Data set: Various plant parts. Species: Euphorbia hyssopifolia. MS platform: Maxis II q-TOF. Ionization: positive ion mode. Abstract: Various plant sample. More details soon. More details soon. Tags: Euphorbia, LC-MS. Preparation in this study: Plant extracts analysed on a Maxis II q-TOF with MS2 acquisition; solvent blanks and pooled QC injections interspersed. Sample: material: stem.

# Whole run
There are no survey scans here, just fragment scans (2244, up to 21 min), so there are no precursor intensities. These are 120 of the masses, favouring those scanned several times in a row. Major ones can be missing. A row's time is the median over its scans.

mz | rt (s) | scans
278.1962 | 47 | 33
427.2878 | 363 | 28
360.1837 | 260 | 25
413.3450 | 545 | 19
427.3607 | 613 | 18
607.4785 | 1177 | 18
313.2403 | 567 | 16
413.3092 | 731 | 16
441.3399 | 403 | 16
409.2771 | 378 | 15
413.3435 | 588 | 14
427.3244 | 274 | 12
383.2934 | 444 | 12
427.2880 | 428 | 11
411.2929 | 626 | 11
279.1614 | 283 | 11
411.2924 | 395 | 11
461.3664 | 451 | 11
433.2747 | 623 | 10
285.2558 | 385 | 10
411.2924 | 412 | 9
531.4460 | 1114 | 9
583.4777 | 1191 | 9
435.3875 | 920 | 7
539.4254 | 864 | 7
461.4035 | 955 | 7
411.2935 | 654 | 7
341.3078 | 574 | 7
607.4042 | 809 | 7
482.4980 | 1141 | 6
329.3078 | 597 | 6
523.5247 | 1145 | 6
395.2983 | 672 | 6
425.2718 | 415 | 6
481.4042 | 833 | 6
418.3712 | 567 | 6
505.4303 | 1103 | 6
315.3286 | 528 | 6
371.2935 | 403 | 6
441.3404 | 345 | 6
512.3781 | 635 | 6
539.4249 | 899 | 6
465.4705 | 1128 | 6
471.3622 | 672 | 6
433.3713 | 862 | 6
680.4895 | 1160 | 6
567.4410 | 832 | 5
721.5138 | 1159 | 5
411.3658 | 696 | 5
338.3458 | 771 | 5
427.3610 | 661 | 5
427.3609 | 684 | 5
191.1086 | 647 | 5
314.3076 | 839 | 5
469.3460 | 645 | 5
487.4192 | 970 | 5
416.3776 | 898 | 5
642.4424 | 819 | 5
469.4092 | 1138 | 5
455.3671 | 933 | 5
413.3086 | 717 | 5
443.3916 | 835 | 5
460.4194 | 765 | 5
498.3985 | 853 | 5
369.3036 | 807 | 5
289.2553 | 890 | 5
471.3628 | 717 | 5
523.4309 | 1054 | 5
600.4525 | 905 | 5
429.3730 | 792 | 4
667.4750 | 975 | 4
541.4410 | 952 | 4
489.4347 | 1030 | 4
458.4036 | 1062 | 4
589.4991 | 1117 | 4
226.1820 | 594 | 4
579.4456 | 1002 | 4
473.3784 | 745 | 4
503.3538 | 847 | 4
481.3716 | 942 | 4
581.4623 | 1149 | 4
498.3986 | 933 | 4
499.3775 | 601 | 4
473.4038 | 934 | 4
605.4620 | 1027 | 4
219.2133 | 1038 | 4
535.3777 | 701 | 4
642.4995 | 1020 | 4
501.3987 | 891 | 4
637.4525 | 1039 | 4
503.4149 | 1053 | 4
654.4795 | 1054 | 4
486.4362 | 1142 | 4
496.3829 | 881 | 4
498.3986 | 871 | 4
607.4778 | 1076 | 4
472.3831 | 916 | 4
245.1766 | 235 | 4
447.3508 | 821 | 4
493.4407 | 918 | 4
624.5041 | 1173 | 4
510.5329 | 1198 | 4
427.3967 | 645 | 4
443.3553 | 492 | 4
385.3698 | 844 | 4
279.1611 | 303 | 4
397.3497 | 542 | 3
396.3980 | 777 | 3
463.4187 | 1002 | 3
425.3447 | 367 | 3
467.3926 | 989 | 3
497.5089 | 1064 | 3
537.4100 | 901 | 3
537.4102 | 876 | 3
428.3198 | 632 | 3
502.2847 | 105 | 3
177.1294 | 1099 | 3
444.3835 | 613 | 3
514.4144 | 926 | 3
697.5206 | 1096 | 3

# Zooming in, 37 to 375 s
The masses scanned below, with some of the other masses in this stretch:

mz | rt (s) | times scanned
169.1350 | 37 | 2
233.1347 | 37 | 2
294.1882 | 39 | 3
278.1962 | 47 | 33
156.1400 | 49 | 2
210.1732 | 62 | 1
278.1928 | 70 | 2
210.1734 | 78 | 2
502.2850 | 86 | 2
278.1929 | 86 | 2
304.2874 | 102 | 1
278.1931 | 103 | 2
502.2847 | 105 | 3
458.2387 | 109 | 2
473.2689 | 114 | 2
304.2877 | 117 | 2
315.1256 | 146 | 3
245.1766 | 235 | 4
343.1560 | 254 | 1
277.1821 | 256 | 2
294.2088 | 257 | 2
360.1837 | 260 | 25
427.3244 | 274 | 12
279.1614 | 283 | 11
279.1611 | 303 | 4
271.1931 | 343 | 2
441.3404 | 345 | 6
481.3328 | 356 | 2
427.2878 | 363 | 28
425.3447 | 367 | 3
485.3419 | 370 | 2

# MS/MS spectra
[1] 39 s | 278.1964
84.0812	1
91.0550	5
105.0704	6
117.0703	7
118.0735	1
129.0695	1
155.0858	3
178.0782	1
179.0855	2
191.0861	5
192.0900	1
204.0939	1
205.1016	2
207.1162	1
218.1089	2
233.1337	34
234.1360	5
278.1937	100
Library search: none. No formula scored well.

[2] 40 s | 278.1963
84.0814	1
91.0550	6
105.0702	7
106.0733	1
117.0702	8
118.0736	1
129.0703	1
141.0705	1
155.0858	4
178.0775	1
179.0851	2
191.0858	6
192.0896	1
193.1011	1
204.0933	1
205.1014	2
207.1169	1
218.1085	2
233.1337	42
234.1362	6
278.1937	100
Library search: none. No formula scored well. Small ions: 91.0550 C7H7+. Often a marker: 91.0550 (benzyl or tropylium); isomers are possible.

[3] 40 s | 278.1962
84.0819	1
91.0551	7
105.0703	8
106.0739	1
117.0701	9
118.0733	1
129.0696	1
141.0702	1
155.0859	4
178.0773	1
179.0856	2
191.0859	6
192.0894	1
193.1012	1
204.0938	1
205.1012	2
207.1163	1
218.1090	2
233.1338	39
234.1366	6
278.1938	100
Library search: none. No formula scored well. Small ions: 91.0551 C7H7+. Often a marker: 91.0551 (benzyl or tropylium); isomers are possible.

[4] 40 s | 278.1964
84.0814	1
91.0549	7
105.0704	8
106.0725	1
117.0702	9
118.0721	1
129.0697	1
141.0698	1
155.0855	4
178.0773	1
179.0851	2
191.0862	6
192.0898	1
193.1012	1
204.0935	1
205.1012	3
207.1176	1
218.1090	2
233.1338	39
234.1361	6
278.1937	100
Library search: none. No formula scored well.

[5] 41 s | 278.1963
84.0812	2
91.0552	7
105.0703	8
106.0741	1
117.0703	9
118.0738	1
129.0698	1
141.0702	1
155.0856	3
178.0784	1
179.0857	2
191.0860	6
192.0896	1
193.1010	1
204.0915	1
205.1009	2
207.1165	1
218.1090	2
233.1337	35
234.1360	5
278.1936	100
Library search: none. No formula scored well.

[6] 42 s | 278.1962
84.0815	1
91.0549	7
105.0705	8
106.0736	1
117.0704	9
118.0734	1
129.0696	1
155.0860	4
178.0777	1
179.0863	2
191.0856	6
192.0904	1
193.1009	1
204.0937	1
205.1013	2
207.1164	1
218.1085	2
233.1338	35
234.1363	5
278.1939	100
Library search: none. No formula scored well. Small ions: 117.0704 C9H9+, 105.0705 C8H9+, 91.0549 C7H7+. Often a marker: 91.0549 (benzyl or tropylium); isomers are possible.

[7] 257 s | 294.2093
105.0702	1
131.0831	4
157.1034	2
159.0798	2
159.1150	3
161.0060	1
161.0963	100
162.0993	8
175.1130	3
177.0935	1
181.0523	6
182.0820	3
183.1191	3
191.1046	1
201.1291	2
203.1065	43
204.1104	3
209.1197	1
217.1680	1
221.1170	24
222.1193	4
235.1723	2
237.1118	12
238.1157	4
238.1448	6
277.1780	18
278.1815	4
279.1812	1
The ion is C17H28NO3+. This ion alone may not settle the call. Confidence 0.94.
Assigned peaks: m/z 161.0963 C11H13O+ | m/z 221.1170 C13H17O3+ | m/z 238.1448 C13H20NO3+

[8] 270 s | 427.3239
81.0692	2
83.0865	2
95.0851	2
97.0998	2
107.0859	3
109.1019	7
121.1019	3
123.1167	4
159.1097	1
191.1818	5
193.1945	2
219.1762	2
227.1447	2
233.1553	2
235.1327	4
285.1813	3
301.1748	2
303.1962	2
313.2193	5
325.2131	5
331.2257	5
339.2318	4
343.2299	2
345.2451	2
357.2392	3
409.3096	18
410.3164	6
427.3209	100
The ion is C28H43O3+. Confidence 0.96.
Assigned peaks: m/z 81.0692 C6H9+ | m/z 83.0865 C6H11+ | m/z 95.0851 C7H11+ | m/z 107.0859 C8H11+ | m/z 109.1019 C8H13+ | m/z 123.1167 C9H15+ | m/z 193.1945 C14H25+ | m/z 235.1327 C14H19O3+ | m/z 303.1962 C19H27O3+ | m/z 331.2257 C21H31O3+ | m/z 339.2318 C23H31O2+ | m/z 409.3096 C28H41O2+ | m/z 410.3164 C28H42O2+• | m/z 427.3209 C28H43O3+ (precursor)

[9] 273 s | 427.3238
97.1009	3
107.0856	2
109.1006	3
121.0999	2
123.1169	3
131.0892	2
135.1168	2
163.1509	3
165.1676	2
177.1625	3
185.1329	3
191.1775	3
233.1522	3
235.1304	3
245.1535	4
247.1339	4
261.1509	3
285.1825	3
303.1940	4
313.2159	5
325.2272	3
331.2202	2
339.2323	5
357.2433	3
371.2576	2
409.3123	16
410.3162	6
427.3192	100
The ion is C28H43O3+. Confidence 0.96.
Assigned peaks: m/z 97.1009 C7H13+ | m/z 107.0856 C8H11+ | m/z 109.1006 C8H13+ | m/z 123.1169 C9H15+ | m/z 135.1168 C10H15+ | m/z 185.1329 C14H17+ | m/z 245.1535 C16H21O2+ | m/z 247.1339 C15H19O3+ | m/z 313.2159 C21H29O2+ | m/z 339.2323 C23H31O2+ | m/z 357.2433 C23H33O3+ | m/z 371.2576 C24H35O3+ | m/z 409.3123 C28H41O2+ | m/z 427.3192 C28H43O3+ (precursor)
Possible structures (probability): 3beta,5alpha,9alpha-trihydroxyergosta-7,22-dien-6-one, CC(C)C(C)C=CC(C)C1CCC2C3=CC(=O)C4(O)CC(O)CCC4(C)C3(O)CCC21C as [M+H-H2O]+, p=21% | Gymnasterol, CC(C)C(C)C=CC(C)C1CC2OC23C2=CC(O)C4=CC(O)CCC4(C)C2CCC13C as [M+H]+, p=4% | other, p=75%

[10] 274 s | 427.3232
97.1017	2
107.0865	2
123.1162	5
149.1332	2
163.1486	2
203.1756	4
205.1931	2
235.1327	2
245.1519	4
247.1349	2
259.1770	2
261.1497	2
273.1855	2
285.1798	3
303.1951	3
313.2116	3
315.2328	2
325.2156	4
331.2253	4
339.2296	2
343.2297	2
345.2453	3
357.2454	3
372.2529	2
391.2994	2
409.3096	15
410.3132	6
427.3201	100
The ion is C28H43O3+. This scan alone may not settle the call.

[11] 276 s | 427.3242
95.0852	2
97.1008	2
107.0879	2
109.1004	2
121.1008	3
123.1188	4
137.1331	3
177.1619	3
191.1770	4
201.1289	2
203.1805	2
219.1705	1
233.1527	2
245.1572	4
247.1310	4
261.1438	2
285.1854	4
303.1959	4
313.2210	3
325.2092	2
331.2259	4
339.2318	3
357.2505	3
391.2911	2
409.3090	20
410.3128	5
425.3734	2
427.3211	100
The ion is C28H43O3+. Confidence 0.93.
Assigned peaks: m/z 95.0852 C7H11+ | m/z 97.1008 C7H13+ | m/z 109.1004 C8H13+ | m/z 137.1331 C10H17+ | m/z 203.1805 C15H23+ | m/z 285.1854 C19H25O2+ | m/z 303.1959 C19H27O3+ | m/z 331.2259 C21H31O3+ | m/z 339.2318 C23H31O2+ | m/z 409.3090 C28H41O2+ | m/z 427.3211 C28H43O3+ (precursor)
Possible structures (probability): 3beta,5alpha,9alpha-trihydroxyergosta-7,22-dien-6-one, CC(C)C(C)C=CC(C)C1CCC2C3=CC(=O)C4(O)CC(O)CCC4(C)C3(O)CCC21C as [M+H-H2O]+, p=18% | Gymnasterol, CC(C)C(C)C=CC(C)C1CC2OC23C2=CC(O)C4=CC(O)CCC4(C)C2CCC13C as [M+H]+, p=3% | other, p=79%

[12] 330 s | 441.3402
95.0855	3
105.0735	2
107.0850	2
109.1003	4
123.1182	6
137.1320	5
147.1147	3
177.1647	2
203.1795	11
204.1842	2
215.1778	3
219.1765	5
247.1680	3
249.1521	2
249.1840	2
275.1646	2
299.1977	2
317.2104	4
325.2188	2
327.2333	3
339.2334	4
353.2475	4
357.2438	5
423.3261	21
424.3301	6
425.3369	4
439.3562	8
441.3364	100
The ion is C29H45O3+. Confidence 0.99.
Assigned peaks: m/z 95.0855 C7H11+ | m/z 107.0850 C8H11+ | m/z 137.1320 C10H17+ | m/z 177.1647 C13H21+ | m/z 203.1795 C15H23+ | m/z 249.1840 C16H25O2+ | m/z 275.1646 C17H23O3+ | m/z 317.2104 C20H29O3+ | m/z 327.2333 C22H31O2+ | m/z 339.2334 C23H31O2+ | m/z 353.2475 C24H33O2+ | m/z 357.2438 C23H33O3+ | m/z 423.3261 C29H43O2+ | m/z 441.3364 C29H45O3+ (precursor)

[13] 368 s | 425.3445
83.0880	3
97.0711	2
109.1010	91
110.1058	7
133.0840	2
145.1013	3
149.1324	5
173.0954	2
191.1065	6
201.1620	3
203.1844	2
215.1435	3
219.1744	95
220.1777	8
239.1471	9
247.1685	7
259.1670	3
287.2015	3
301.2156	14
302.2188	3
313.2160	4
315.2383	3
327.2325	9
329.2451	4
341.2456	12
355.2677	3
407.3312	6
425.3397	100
The ion is C29H45O2+. Confidence 1.00.
Assigned peaks: m/z 109.1010 C8H13+ | m/z 191.1065 C12H15O2+ | m/z 219.1744 C15H23O+ | m/z 247.1685 C16H23O2+ | m/z 301.2156 C20H29O2+ | m/z 327.2325 C22H31O2+ | m/z 407.3312 C29H43O+ | m/z 425.3397 C29H45O2+ (precursor)

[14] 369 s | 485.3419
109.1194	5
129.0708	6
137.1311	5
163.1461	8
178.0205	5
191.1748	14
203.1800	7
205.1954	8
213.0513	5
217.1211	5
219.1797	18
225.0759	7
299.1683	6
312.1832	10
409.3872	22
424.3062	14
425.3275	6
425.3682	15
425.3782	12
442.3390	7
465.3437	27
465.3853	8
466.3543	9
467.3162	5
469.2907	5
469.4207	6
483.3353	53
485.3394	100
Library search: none. No formula scored well. Small ions: 129.0708 C10H9+.

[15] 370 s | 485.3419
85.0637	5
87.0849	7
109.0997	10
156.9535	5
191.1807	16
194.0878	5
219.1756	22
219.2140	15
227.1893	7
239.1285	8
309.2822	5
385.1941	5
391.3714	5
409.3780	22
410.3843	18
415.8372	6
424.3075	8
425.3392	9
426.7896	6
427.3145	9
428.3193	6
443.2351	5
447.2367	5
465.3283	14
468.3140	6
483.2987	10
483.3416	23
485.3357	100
Best ion formula, uncertain: C29H45N2O4+.

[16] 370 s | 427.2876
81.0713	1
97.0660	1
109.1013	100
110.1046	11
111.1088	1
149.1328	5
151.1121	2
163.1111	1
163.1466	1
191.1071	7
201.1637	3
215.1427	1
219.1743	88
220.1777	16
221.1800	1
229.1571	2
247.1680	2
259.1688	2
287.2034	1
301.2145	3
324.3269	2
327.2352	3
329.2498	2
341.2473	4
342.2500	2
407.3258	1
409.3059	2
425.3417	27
Best ion formula, uncertain: C27H39O4+. Confidence 0.57.
Assigned peaks: m/z 109.1013 C8H13+ | m/z 191.1071 C12H15O2+ | m/z 219.1743 C15H23O+ | m/z 341.2473 C23H33O2+

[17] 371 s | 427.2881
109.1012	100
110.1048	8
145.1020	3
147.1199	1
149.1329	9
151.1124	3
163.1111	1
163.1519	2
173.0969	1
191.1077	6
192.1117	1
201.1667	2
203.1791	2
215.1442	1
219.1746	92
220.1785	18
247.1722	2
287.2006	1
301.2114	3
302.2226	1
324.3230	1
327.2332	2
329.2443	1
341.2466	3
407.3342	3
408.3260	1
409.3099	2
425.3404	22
Best ion formula, uncertain: C27H39O4+. Confidence 0.57.
Assigned peaks: m/z 109.1012 C8H13+ | m/z 191.1077 C12H15O2+ | m/z 219.1746 C15H23O+

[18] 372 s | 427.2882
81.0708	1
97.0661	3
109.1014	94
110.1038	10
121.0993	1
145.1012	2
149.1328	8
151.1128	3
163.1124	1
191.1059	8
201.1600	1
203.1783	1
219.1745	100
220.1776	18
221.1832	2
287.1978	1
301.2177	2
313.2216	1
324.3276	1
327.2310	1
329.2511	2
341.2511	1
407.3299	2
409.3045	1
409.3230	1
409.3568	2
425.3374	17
Best ion formula, uncertain: C27H39O4+. Confidence 0.57.
Assigned peaks: m/z 109.1014 C8H13+ | m/z 219.1745 C15H23O+

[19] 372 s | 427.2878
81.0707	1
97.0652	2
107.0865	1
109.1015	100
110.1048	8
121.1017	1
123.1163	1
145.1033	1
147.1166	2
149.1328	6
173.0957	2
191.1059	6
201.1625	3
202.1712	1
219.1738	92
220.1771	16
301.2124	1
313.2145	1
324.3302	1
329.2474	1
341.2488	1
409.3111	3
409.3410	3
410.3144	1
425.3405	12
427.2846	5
Best ion formula, uncertain: C27H39O4+. Confidence 0.57.
Assigned peaks: m/z 109.1015 C8H13+ | m/z 219.1738 C15H23O+ | m/z 427.2846 C27H39O4+ (precursor)

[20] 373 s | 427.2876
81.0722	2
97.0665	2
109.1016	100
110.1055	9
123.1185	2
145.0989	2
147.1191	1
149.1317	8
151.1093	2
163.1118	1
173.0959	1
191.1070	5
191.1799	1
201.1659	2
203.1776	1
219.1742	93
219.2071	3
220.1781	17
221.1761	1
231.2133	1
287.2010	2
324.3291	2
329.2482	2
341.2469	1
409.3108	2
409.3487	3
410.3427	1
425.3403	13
Best ion formula, uncertain: C27H39O4+. Confidence 0.57.
Assigned peaks: m/z 109.1016 C8H13+ | m/z 191.1070 C12H15O2+ | m/z 219.1742 C15H23O+

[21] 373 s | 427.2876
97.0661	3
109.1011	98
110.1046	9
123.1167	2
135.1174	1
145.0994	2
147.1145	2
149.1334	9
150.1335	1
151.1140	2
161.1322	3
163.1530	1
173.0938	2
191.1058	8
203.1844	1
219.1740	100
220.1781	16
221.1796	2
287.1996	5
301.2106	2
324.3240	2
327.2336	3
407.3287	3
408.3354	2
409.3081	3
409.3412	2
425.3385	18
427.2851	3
Best ion formula, uncertain: C27H39O4+. Confidence 0.57.
Assigned peaks: m/z 109.1011 C8H13+ | m/z 219.1740 C15H23O+ | m/z 287.1996 C19H27O2+ | m/z 427.2851 C27H39O4+ (precursor)

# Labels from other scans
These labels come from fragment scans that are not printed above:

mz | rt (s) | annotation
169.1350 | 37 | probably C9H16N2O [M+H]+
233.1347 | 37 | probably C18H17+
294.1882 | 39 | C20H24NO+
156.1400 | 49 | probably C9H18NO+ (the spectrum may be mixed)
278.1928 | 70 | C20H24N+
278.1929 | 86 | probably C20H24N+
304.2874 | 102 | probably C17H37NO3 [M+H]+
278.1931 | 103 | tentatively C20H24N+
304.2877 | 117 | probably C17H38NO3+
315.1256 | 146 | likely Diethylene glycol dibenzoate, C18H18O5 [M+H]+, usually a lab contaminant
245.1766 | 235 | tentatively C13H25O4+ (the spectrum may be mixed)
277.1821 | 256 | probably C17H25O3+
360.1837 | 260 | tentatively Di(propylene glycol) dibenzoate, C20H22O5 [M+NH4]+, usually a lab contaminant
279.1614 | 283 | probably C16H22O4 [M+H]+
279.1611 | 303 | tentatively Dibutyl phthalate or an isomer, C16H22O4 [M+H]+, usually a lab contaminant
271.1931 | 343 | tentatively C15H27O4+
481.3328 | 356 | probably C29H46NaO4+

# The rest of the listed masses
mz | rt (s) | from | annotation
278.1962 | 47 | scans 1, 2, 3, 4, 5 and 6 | unknown
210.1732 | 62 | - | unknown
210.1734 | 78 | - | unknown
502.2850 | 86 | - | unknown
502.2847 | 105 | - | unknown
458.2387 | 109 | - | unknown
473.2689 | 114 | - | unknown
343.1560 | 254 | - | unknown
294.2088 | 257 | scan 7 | probably C17H28NO3+
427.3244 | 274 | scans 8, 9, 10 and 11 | C28H43O3+
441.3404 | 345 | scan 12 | C29H45O3+
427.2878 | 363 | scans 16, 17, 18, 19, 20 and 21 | tentatively C27H39O4+
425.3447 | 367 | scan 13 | C29H45O2+
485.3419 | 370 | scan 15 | tentatively C29H45N2O4+